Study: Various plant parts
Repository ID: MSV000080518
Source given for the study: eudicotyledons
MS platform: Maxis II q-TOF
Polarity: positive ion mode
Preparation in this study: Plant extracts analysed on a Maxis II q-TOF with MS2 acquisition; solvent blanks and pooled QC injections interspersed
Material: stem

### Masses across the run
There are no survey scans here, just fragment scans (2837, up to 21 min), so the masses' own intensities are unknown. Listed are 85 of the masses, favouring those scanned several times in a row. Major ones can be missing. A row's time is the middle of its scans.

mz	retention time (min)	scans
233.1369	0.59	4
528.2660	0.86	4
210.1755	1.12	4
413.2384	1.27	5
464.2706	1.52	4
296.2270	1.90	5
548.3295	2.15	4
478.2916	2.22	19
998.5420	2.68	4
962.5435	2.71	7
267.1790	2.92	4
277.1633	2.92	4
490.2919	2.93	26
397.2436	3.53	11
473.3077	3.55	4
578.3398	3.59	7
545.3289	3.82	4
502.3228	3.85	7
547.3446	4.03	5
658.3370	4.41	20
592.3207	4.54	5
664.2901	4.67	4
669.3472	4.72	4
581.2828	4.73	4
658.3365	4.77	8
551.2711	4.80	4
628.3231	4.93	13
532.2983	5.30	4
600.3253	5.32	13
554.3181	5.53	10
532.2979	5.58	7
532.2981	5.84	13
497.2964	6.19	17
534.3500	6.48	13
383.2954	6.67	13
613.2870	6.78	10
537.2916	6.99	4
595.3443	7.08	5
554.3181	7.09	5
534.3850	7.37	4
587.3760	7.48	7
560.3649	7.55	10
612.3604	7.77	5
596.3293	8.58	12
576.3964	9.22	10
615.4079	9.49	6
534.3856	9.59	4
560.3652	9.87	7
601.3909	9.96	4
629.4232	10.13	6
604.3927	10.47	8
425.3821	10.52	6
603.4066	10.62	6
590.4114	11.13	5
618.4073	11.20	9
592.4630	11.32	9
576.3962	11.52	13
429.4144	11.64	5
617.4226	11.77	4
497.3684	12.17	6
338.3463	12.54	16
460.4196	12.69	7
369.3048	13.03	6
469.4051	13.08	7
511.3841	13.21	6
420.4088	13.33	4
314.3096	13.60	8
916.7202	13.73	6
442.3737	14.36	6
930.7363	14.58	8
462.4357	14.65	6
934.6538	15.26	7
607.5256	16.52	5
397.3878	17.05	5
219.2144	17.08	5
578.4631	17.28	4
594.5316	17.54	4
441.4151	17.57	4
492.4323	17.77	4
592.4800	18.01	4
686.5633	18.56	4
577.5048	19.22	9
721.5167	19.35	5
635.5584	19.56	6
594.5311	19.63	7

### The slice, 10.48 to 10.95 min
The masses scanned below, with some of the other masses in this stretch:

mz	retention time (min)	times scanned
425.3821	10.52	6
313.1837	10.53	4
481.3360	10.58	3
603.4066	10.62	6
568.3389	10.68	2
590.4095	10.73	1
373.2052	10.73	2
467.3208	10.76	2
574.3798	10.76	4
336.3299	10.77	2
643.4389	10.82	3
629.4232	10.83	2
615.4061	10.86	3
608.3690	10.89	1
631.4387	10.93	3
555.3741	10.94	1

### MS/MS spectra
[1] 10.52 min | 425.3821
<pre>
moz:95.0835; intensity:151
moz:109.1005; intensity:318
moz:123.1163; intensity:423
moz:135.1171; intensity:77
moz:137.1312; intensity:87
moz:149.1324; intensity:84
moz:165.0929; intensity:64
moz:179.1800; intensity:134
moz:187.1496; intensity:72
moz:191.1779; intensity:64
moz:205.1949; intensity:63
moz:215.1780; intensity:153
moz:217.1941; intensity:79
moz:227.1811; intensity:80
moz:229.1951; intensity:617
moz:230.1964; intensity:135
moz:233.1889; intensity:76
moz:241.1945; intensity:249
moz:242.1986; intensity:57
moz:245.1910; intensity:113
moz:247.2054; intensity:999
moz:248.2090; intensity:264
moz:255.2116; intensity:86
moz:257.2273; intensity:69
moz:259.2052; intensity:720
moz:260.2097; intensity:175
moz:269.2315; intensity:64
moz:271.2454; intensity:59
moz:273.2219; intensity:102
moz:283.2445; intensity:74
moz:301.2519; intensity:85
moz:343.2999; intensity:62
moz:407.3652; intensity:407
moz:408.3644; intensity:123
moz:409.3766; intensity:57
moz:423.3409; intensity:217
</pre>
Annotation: The ion is C30H49O+. A better scan would help confirm this. Confidence 0.98.
Peak assignments: m/z 95.0835 C7H11+; m/z 109.1005 C8H13+; m/z 123.1163 C9H15+; m/z 135.1171 C10H15+; m/z 137.1312 C10H17+; m/z 149.1324 C11H17+; m/z 179.1800 C13H23+; m/z 187.1496 C14H19+; m/z 191.1779 C14H23+; m/z 205.1949 C15H25+; m/z 215.1780 C16H23+; m/z 217.1941 C16H25+; m/z 227.1811 C17H23+; m/z 229.1951 C17H25+; m/z 233.1889 C16H25O+; m/z 241.1945 C18H25+; m/z 245.1910 C17H25O+; m/z 247.2054 C17H27O+; m/z 255.2116 C19H27+; m/z 257.2273 C19H29+; m/z 259.2052 C18H27O+; m/z 273.2219 C19H29O+; m/z 283.2445 C21H31+; m/z 301.2519 C21H33O+; m/z 343.2999 C24H39O+; m/z 407.3652 C30H47+

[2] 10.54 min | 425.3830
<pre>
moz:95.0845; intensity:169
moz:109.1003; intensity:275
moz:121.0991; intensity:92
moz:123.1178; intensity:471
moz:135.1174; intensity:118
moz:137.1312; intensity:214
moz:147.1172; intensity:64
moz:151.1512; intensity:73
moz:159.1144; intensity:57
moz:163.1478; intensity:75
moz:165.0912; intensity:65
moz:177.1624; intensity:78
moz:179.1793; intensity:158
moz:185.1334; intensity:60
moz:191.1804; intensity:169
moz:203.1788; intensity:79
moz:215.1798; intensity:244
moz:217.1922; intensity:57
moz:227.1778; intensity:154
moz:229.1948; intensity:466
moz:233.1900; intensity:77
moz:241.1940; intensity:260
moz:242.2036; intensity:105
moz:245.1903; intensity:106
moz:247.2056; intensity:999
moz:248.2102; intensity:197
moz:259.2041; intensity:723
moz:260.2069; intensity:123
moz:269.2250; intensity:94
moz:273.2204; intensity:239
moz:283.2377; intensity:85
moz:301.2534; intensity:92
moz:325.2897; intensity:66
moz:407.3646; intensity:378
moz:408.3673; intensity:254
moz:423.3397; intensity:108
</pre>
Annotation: The ion is C30H49O+. A better scan would help confirm this. Confidence 0.98.
Peak assignments: m/z 95.0845 C7H11+; m/z 109.1003 C8H13+; m/z 121.0991 C9H13+; m/z 123.1178 C9H15+; m/z 135.1174 C10H15+; m/z 137.1312 C10H17+; m/z 147.1172 C11H15+; m/z 163.1478 C12H19+; m/z 177.1624 C13H21+; m/z 179.1793 C13H23+; m/z 185.1334 C14H17+; m/z 191.1804 C14H23+; m/z 203.1788 C15H23+; m/z 215.1798 C16H23+; m/z 217.1922 C16H25+; m/z 227.1778 C17H23+; m/z 229.1948 C17H25+; m/z 233.1900 C16H25O+; m/z 241.1940 C18H25+; m/z 245.1903 C17H25O+; m/z 247.2056 C17H27O+; m/z 259.2041 C18H27O+; m/z 269.2250 C20H29+; m/z 273.2204 C19H29O+; m/z 301.2534 C21H33O+; m/z 325.2897 C24H37+; m/z 407.3646 C30H47+

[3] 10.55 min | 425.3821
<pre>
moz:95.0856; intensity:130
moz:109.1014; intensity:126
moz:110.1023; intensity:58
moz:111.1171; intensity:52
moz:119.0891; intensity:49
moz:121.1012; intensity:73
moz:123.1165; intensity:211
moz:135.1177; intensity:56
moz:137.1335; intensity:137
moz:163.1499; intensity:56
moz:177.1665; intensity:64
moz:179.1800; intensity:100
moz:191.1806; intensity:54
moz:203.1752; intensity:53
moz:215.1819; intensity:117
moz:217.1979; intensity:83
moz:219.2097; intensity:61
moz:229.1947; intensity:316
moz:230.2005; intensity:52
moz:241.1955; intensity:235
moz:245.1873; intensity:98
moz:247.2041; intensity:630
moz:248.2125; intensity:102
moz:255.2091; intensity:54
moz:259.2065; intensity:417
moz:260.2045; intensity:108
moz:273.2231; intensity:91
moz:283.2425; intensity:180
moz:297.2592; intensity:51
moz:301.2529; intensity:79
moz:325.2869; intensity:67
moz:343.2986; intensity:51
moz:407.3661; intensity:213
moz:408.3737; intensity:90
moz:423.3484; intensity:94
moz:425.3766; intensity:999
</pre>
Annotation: The ion is C30H49O+. Confidence 1.00.
Peak assignments: m/z 95.0856 C7H11+; m/z 109.1014 C8H13+; m/z 111.1171 C8H15+; m/z 121.1012 C9H13+; m/z 123.1165 C9H15+; m/z 135.1177 C10H15+; m/z 137.1335 C10H17+; m/z 179.1800 C13H23+; m/z 191.1806 C14H23+; m/z 219.2097 C16H27+; m/z 229.1947 C17H25+; m/z 241.1955 C18H25+; m/z 245.1873 C17H25O+; m/z 247.2041 C17H27O+; m/z 255.2091 C19H27+; m/z 259.2065 C18H27O+; m/z 273.2231 C19H29O+; m/z 283.2425 C21H31+; m/z 297.2592 C22H33+; m/z 301.2529 C21H33O+; m/z 325.2869 C24H37+; m/z 343.2986 C24H39O+; m/z 407.3661 C30H47+; m/z 425.3766 precursor

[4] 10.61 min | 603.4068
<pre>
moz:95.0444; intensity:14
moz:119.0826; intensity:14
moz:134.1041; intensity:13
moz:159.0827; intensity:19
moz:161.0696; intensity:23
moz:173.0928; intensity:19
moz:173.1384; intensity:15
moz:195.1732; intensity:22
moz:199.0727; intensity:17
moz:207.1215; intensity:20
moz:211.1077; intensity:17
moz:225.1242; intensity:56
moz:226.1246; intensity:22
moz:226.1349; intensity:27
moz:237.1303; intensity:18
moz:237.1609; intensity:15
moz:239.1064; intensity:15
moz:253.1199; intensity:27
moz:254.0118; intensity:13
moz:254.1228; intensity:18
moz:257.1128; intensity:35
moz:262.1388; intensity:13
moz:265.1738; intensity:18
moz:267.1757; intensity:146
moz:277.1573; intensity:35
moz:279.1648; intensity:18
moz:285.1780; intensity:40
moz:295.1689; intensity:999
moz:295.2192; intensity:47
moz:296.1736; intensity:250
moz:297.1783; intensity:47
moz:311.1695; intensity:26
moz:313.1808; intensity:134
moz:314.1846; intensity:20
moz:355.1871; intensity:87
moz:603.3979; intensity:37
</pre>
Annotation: Tentative composition C34H55N2O7+. This ion alone may not settle the call. Confidence 0.89.
Peak assignments: m/z 225.1242 C11H17N2O3+; m/z 267.1757 C19H23O+; m/z 313.1808 C20H25O3+; m/z 603.3979 precursor

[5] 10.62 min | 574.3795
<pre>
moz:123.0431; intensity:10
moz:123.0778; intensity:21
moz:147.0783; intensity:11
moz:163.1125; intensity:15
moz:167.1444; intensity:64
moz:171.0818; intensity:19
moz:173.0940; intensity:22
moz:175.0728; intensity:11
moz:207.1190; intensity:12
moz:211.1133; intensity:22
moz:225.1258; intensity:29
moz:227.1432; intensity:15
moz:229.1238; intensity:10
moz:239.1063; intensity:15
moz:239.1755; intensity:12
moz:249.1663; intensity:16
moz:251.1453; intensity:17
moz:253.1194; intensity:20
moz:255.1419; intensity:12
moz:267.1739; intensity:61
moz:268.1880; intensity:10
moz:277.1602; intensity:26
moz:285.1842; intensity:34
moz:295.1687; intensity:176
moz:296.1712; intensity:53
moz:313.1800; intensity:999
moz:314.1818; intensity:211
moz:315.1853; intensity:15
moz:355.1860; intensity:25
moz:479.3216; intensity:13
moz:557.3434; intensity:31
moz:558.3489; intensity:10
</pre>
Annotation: Likely formula C33H48O7 ([M+NH4]+, ion C33H52NO7+). Confidence 0.93.
Peak assignments: m/z 167.1444 C11H19O+; m/z 267.1739 C19H23O+; m/z 313.1800 C20H25O3+

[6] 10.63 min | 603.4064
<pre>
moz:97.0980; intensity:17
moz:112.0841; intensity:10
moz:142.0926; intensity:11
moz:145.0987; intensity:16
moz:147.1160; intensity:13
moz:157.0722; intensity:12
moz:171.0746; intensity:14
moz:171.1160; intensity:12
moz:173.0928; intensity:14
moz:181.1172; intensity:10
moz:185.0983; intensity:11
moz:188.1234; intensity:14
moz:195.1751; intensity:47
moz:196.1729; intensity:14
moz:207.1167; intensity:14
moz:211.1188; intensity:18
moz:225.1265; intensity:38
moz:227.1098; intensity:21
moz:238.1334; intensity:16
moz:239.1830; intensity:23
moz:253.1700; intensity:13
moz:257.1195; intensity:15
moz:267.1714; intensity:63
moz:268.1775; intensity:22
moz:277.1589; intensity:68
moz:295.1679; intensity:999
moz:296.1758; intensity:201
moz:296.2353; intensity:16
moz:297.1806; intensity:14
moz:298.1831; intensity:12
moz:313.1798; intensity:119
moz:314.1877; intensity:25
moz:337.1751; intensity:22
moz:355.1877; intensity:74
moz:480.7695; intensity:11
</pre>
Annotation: The ion is C34H55N2O7+. This ion alone may not settle the call. Confidence 0.91.
Peak assignments: m/z 195.1751 C13H23O+; m/z 277.1589 C20H21O+; m/z 313.1798 C20H25O3+

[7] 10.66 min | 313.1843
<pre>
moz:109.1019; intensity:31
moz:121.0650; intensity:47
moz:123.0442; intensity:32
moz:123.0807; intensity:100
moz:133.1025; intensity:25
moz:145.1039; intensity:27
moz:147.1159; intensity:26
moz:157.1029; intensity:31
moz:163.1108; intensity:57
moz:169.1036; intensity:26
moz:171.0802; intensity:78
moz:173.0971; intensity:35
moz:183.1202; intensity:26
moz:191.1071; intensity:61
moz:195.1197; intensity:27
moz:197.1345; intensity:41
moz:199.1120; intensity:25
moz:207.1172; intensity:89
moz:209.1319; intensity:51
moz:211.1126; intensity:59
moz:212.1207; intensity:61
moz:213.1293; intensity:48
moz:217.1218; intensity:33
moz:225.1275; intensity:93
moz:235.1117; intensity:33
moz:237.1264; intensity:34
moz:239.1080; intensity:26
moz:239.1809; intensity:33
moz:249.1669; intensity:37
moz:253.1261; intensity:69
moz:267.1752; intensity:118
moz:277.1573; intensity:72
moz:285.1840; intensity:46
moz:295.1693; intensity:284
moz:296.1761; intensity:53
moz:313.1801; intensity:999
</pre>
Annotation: Tentative composition C20H25O3+. Confidence 0.74.
Peak assignments: m/z 109.1019 C8H13+; m/z 121.0650 C8H9O+; m/z 123.0442 C7H7O2+; m/z 123.0807 C8H11O+; m/z 133.1025 C10H13+; m/z 147.1159 C11H15+; m/z 163.1108 C11H15O+; m/z 171.0802 C12H11O+; m/z 173.0971 C12H13O+; m/z 191.1071 C12H15O2+; m/z 199.1120 C14H15O+; m/z 207.1172 C16H15+; m/z 209.1319 C16H17+; m/z 211.1126 C15H15O+; m/z 213.1293 C15H17O+; m/z 217.1218 C14H17O2+; m/z 225.1275 C16H17O+; m/z 235.1117 C17H15O+; m/z 237.1264 C17H17O+; m/z 239.1080 C16H15O2+; m/z 239.1809 C18H23+; m/z 267.1752 C19H23O+; m/z 277.1573 C20H21O+; m/z 285.1840 C19H25O2+; m/z 313.1801 precursor

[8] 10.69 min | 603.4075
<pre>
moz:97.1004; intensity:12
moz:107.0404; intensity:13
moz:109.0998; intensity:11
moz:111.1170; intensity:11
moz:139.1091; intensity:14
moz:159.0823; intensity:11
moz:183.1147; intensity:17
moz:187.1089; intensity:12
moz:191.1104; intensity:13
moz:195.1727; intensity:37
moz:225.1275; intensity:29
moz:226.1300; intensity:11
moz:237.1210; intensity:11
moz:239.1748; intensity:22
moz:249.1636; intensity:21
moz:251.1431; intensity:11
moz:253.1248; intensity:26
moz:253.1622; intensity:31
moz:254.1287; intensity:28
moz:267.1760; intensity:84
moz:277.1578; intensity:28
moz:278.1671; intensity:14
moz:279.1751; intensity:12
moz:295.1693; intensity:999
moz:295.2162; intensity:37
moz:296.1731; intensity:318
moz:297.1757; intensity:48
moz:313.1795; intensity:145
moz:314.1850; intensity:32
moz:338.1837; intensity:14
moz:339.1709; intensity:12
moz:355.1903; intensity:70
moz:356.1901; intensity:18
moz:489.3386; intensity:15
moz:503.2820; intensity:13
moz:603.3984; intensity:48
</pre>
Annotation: Tentative composition C34H55N2O7+. This ion alone may not settle the call. Confidence 0.76.
Peak assignments: m/z 267.1760 C19H23O+; m/z 313.1795 C20H25O3+; m/z 355.1903 C22H27O4+; m/z 603.3984 precursor

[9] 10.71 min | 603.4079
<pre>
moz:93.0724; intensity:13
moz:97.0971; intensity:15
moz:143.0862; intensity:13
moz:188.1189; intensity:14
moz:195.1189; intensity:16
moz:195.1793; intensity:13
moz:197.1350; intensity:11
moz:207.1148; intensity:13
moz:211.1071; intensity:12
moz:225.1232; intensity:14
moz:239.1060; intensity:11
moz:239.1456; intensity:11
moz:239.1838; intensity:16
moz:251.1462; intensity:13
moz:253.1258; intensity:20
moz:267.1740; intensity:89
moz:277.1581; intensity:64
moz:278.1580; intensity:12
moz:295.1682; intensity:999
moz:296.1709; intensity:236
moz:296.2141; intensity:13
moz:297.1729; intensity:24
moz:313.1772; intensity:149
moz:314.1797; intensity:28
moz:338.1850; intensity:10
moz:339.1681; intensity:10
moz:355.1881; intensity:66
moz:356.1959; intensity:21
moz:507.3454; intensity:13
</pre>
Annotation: Tentative composition C34H55N2O7+. This ion alone may not settle the call. Confidence 0.81.
Peak assignments: m/z 267.1740 C19H23O+; m/z 277.1581 C20H21O+

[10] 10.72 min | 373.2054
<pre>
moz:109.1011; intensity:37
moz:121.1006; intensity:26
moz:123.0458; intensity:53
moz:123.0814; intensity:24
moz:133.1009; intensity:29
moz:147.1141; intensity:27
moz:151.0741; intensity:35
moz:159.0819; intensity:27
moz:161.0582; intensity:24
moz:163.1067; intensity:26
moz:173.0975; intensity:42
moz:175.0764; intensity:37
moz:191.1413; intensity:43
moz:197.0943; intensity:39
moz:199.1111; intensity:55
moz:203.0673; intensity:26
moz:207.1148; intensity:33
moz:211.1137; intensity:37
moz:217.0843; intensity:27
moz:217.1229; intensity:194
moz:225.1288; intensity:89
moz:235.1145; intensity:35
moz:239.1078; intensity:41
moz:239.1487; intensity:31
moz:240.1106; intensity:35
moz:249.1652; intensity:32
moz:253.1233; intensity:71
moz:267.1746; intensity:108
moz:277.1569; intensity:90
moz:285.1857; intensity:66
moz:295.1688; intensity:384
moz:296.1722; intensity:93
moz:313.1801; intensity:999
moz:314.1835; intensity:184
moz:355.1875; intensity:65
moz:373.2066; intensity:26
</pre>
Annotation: Tentative composition C22H29O5+. Confidence 0.80.
Peak assignments: m/z 173.0975 C12H13O+; m/z 191.1413 C13H19O+; m/z 199.1111 C14H15O+; m/z 217.1229 C14H17O2+; m/z 225.1288 C16H17O+; m/z 239.1078 C16H15O2+; m/z 253.1233 C17H17O2+; m/z 267.1746 C19H23O+; m/z 277.1569 C20H21O+; m/z 285.1857 C19H25O2+; m/z 313.1801 C20H25O3+; m/z 355.1875 C22H27O4+

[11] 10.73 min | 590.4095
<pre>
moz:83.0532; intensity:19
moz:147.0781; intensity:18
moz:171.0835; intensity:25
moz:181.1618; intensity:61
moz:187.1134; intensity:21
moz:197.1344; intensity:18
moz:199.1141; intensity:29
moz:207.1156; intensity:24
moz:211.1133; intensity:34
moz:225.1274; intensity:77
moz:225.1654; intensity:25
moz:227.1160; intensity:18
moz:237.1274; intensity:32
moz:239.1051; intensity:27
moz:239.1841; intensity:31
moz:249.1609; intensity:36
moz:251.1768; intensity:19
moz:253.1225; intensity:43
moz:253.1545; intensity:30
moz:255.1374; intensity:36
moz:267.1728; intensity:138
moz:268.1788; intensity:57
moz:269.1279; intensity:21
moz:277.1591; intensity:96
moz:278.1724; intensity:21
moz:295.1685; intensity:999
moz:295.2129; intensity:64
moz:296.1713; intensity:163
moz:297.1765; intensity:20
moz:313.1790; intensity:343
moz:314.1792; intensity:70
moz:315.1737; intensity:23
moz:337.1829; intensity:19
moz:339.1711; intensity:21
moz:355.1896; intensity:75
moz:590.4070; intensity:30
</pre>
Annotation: Tentative formulas, best first: C31H60NO7S+, score 0.16. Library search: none.

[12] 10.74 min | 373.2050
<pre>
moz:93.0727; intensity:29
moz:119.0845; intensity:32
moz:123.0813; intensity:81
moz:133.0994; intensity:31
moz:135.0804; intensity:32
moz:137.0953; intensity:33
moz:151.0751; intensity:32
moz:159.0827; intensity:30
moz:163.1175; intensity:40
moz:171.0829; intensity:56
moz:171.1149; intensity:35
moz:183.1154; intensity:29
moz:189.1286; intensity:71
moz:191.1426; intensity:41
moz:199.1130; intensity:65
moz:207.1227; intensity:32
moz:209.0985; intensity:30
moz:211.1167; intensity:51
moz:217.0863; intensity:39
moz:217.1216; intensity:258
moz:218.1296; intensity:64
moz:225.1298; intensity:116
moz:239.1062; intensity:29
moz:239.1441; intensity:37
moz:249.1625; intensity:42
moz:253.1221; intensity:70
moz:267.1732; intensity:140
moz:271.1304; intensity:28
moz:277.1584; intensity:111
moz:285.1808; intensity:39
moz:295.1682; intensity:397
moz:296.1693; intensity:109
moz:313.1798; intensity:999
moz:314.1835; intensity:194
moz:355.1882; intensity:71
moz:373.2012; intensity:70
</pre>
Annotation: Likely formula C22H28O5 ([M+H]+, ion C22H29O5+). Confidence 0.70.
Peak assignments: m/z 123.0813 C8H11O+; m/z 189.1286 C13H17O+; m/z 191.1426 C13H19O+; m/z 199.1130 C14H15O+; m/z 217.1216 C14H17O2+; m/z 249.1625 C19H21+; m/z 253.1221 C17H17O2+; m/z 267.1732 C19H23O+; m/z 277.1584 C20H21O+; m/z 313.1798 C20H25O3+; m/z 355.1882 C22H27O4+; m/z 373.2012 precursor

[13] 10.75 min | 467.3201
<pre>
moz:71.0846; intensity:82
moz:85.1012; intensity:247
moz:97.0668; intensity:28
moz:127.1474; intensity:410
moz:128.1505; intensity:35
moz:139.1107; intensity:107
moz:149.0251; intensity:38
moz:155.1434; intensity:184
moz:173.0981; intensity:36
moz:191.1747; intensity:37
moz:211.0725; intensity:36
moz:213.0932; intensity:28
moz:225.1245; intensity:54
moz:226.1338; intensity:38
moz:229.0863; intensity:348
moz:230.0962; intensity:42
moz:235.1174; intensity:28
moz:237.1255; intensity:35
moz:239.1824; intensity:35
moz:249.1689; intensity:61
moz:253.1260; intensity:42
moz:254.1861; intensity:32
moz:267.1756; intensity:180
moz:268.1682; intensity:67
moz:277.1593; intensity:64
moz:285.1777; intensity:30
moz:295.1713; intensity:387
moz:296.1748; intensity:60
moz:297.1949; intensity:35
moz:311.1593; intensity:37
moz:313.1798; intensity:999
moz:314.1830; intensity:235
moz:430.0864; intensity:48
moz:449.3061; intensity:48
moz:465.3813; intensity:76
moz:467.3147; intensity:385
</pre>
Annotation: Fragments with one fitting formula: 127.1474 C9H19+, 85.1012 C6H13+, 71.0846 C5H11+. No confident formula. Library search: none.

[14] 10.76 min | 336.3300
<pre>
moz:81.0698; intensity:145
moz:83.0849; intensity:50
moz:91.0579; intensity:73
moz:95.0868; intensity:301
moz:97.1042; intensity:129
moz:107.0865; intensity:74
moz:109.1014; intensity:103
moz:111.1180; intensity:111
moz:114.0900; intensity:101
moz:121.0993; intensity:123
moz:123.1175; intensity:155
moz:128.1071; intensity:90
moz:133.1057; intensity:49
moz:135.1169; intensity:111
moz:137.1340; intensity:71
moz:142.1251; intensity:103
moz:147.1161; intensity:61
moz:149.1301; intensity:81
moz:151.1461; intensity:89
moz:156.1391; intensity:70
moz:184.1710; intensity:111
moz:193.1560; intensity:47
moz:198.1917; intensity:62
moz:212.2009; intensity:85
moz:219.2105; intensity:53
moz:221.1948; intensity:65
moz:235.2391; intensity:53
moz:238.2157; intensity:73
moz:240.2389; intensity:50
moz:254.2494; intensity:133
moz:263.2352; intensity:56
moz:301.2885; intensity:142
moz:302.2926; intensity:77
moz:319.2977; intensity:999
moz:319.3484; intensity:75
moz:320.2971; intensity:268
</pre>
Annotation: Tentatively the lipid FA 22:2 amide (C22H41NO, [M+H]+). A better scan would help confirm this. Confidence 0.60.
Peak assignments: m/z 81.0698 C6H9+; m/z 83.0849 C6H11+; m/z 95.0868 C7H11+; m/z 107.0865 C8H11+; m/z 109.1014 C8H13+; m/z 111.1180 C8H15+; m/z 114.0900 C6H12NO+; m/z 121.0993 C9H13+; m/z 123.1175 C9H15+; m/z 128.1071 C7H14NO+; m/z 135.1169 C10H15+; m/z 137.1340 C10H17+; m/z 147.1161 C11H15+; m/z 151.1461 C11H19+; m/z 156.1391 C9H18NO+; m/z 184.1710 C11H22NO+; m/z 193.1560 C13H21O+; m/z 212.2009 C13H26NO+; m/z 219.2105 C16H27+; m/z 235.2391 C17H31+; m/z 238.2157 C15H28NO+; m/z 254.2494 C16H32NO+; m/z 263.2352 C18H31O+; m/z 301.2885 C22H37+; m/z 319.2977 C22H39O+; m/z 320.2971 C21H38NO+

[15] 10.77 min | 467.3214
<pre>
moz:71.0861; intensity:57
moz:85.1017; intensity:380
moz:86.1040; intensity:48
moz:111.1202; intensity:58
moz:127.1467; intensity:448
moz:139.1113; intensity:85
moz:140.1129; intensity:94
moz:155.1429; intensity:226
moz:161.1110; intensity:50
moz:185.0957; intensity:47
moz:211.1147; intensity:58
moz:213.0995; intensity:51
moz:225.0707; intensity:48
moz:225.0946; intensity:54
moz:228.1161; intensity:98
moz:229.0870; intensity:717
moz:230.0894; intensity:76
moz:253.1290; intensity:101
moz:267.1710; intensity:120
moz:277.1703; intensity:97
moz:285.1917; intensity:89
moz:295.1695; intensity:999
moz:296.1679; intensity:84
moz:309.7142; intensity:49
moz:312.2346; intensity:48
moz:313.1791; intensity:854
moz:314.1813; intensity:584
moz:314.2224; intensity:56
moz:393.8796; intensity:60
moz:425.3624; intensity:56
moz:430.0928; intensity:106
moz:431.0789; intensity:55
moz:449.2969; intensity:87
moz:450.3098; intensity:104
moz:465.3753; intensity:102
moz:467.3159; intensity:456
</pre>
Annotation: Fragments with one fitting formula: 127.1467 C9H19+, 85.1017 C6H13+, 71.0861 C5H11+. No confident formula. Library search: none.

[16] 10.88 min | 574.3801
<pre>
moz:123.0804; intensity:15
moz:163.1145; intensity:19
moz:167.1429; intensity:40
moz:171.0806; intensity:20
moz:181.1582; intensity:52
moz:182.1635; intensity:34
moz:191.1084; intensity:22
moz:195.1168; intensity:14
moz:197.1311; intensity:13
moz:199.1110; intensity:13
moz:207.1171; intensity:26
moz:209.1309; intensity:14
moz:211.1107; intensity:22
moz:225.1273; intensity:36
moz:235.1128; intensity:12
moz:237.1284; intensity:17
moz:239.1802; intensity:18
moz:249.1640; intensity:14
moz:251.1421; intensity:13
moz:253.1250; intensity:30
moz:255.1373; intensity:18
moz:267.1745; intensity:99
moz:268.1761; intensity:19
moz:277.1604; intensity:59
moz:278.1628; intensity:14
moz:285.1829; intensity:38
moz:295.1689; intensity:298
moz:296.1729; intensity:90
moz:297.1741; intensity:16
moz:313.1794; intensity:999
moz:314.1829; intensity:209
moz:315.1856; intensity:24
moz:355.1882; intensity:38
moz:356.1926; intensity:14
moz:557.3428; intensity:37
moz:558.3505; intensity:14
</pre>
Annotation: Likely formula C33H48O7 ([M+NH4]+, ion C33H52NO7+). Confidence 0.93.
Peak assignments: m/z 167.1429 C11H19O+; m/z 181.1582 C12H21O+; m/z 267.1745 C19H23O+; m/z 277.1604 C20H21O+; m/z 313.1794 C20H25O3+

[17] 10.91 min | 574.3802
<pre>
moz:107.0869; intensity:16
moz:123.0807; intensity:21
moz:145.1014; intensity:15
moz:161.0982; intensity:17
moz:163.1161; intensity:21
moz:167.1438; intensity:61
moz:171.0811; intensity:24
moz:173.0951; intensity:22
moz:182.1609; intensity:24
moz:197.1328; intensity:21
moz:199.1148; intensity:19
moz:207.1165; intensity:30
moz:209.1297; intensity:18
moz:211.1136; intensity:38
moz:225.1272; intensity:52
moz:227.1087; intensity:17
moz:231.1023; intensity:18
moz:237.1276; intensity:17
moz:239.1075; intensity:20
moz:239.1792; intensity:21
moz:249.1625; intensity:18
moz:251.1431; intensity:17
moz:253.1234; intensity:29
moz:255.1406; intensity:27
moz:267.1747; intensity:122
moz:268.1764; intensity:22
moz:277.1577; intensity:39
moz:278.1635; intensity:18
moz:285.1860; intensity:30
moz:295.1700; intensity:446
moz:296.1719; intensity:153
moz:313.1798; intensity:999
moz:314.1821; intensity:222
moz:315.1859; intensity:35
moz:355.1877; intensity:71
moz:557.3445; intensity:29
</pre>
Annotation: Likely formula C33H48O7 ([M+NH4]+, ion C33H52NO7+). Confidence 0.93.
Peak assignments: m/z 167.1438 C11H19O+; m/z 225.1272 C16H17O+; m/z 267.1747 C19H23O+; m/z 313.1798 C20H25O3+; m/z 355.1877 C22H27O4+

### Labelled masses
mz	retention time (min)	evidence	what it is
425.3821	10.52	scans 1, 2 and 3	probably C30H49O+
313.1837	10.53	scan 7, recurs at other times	tentatively C20H25O3+ (perhaps background, or a peak's tail)
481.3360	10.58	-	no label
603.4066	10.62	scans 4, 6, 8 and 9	tentatively C34H55N2O7+
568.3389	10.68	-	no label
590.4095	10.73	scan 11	no label
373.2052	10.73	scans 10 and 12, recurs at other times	probably C22H28O5 [M+H]+ (perhaps background, or a peak's tail)
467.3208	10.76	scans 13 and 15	no label
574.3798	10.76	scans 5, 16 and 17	probably C33H48O7 [M+NH4]+
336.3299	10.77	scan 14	tentatively FA 22:2 amide, C22H41NO [M+H]+, usually a lab contaminant
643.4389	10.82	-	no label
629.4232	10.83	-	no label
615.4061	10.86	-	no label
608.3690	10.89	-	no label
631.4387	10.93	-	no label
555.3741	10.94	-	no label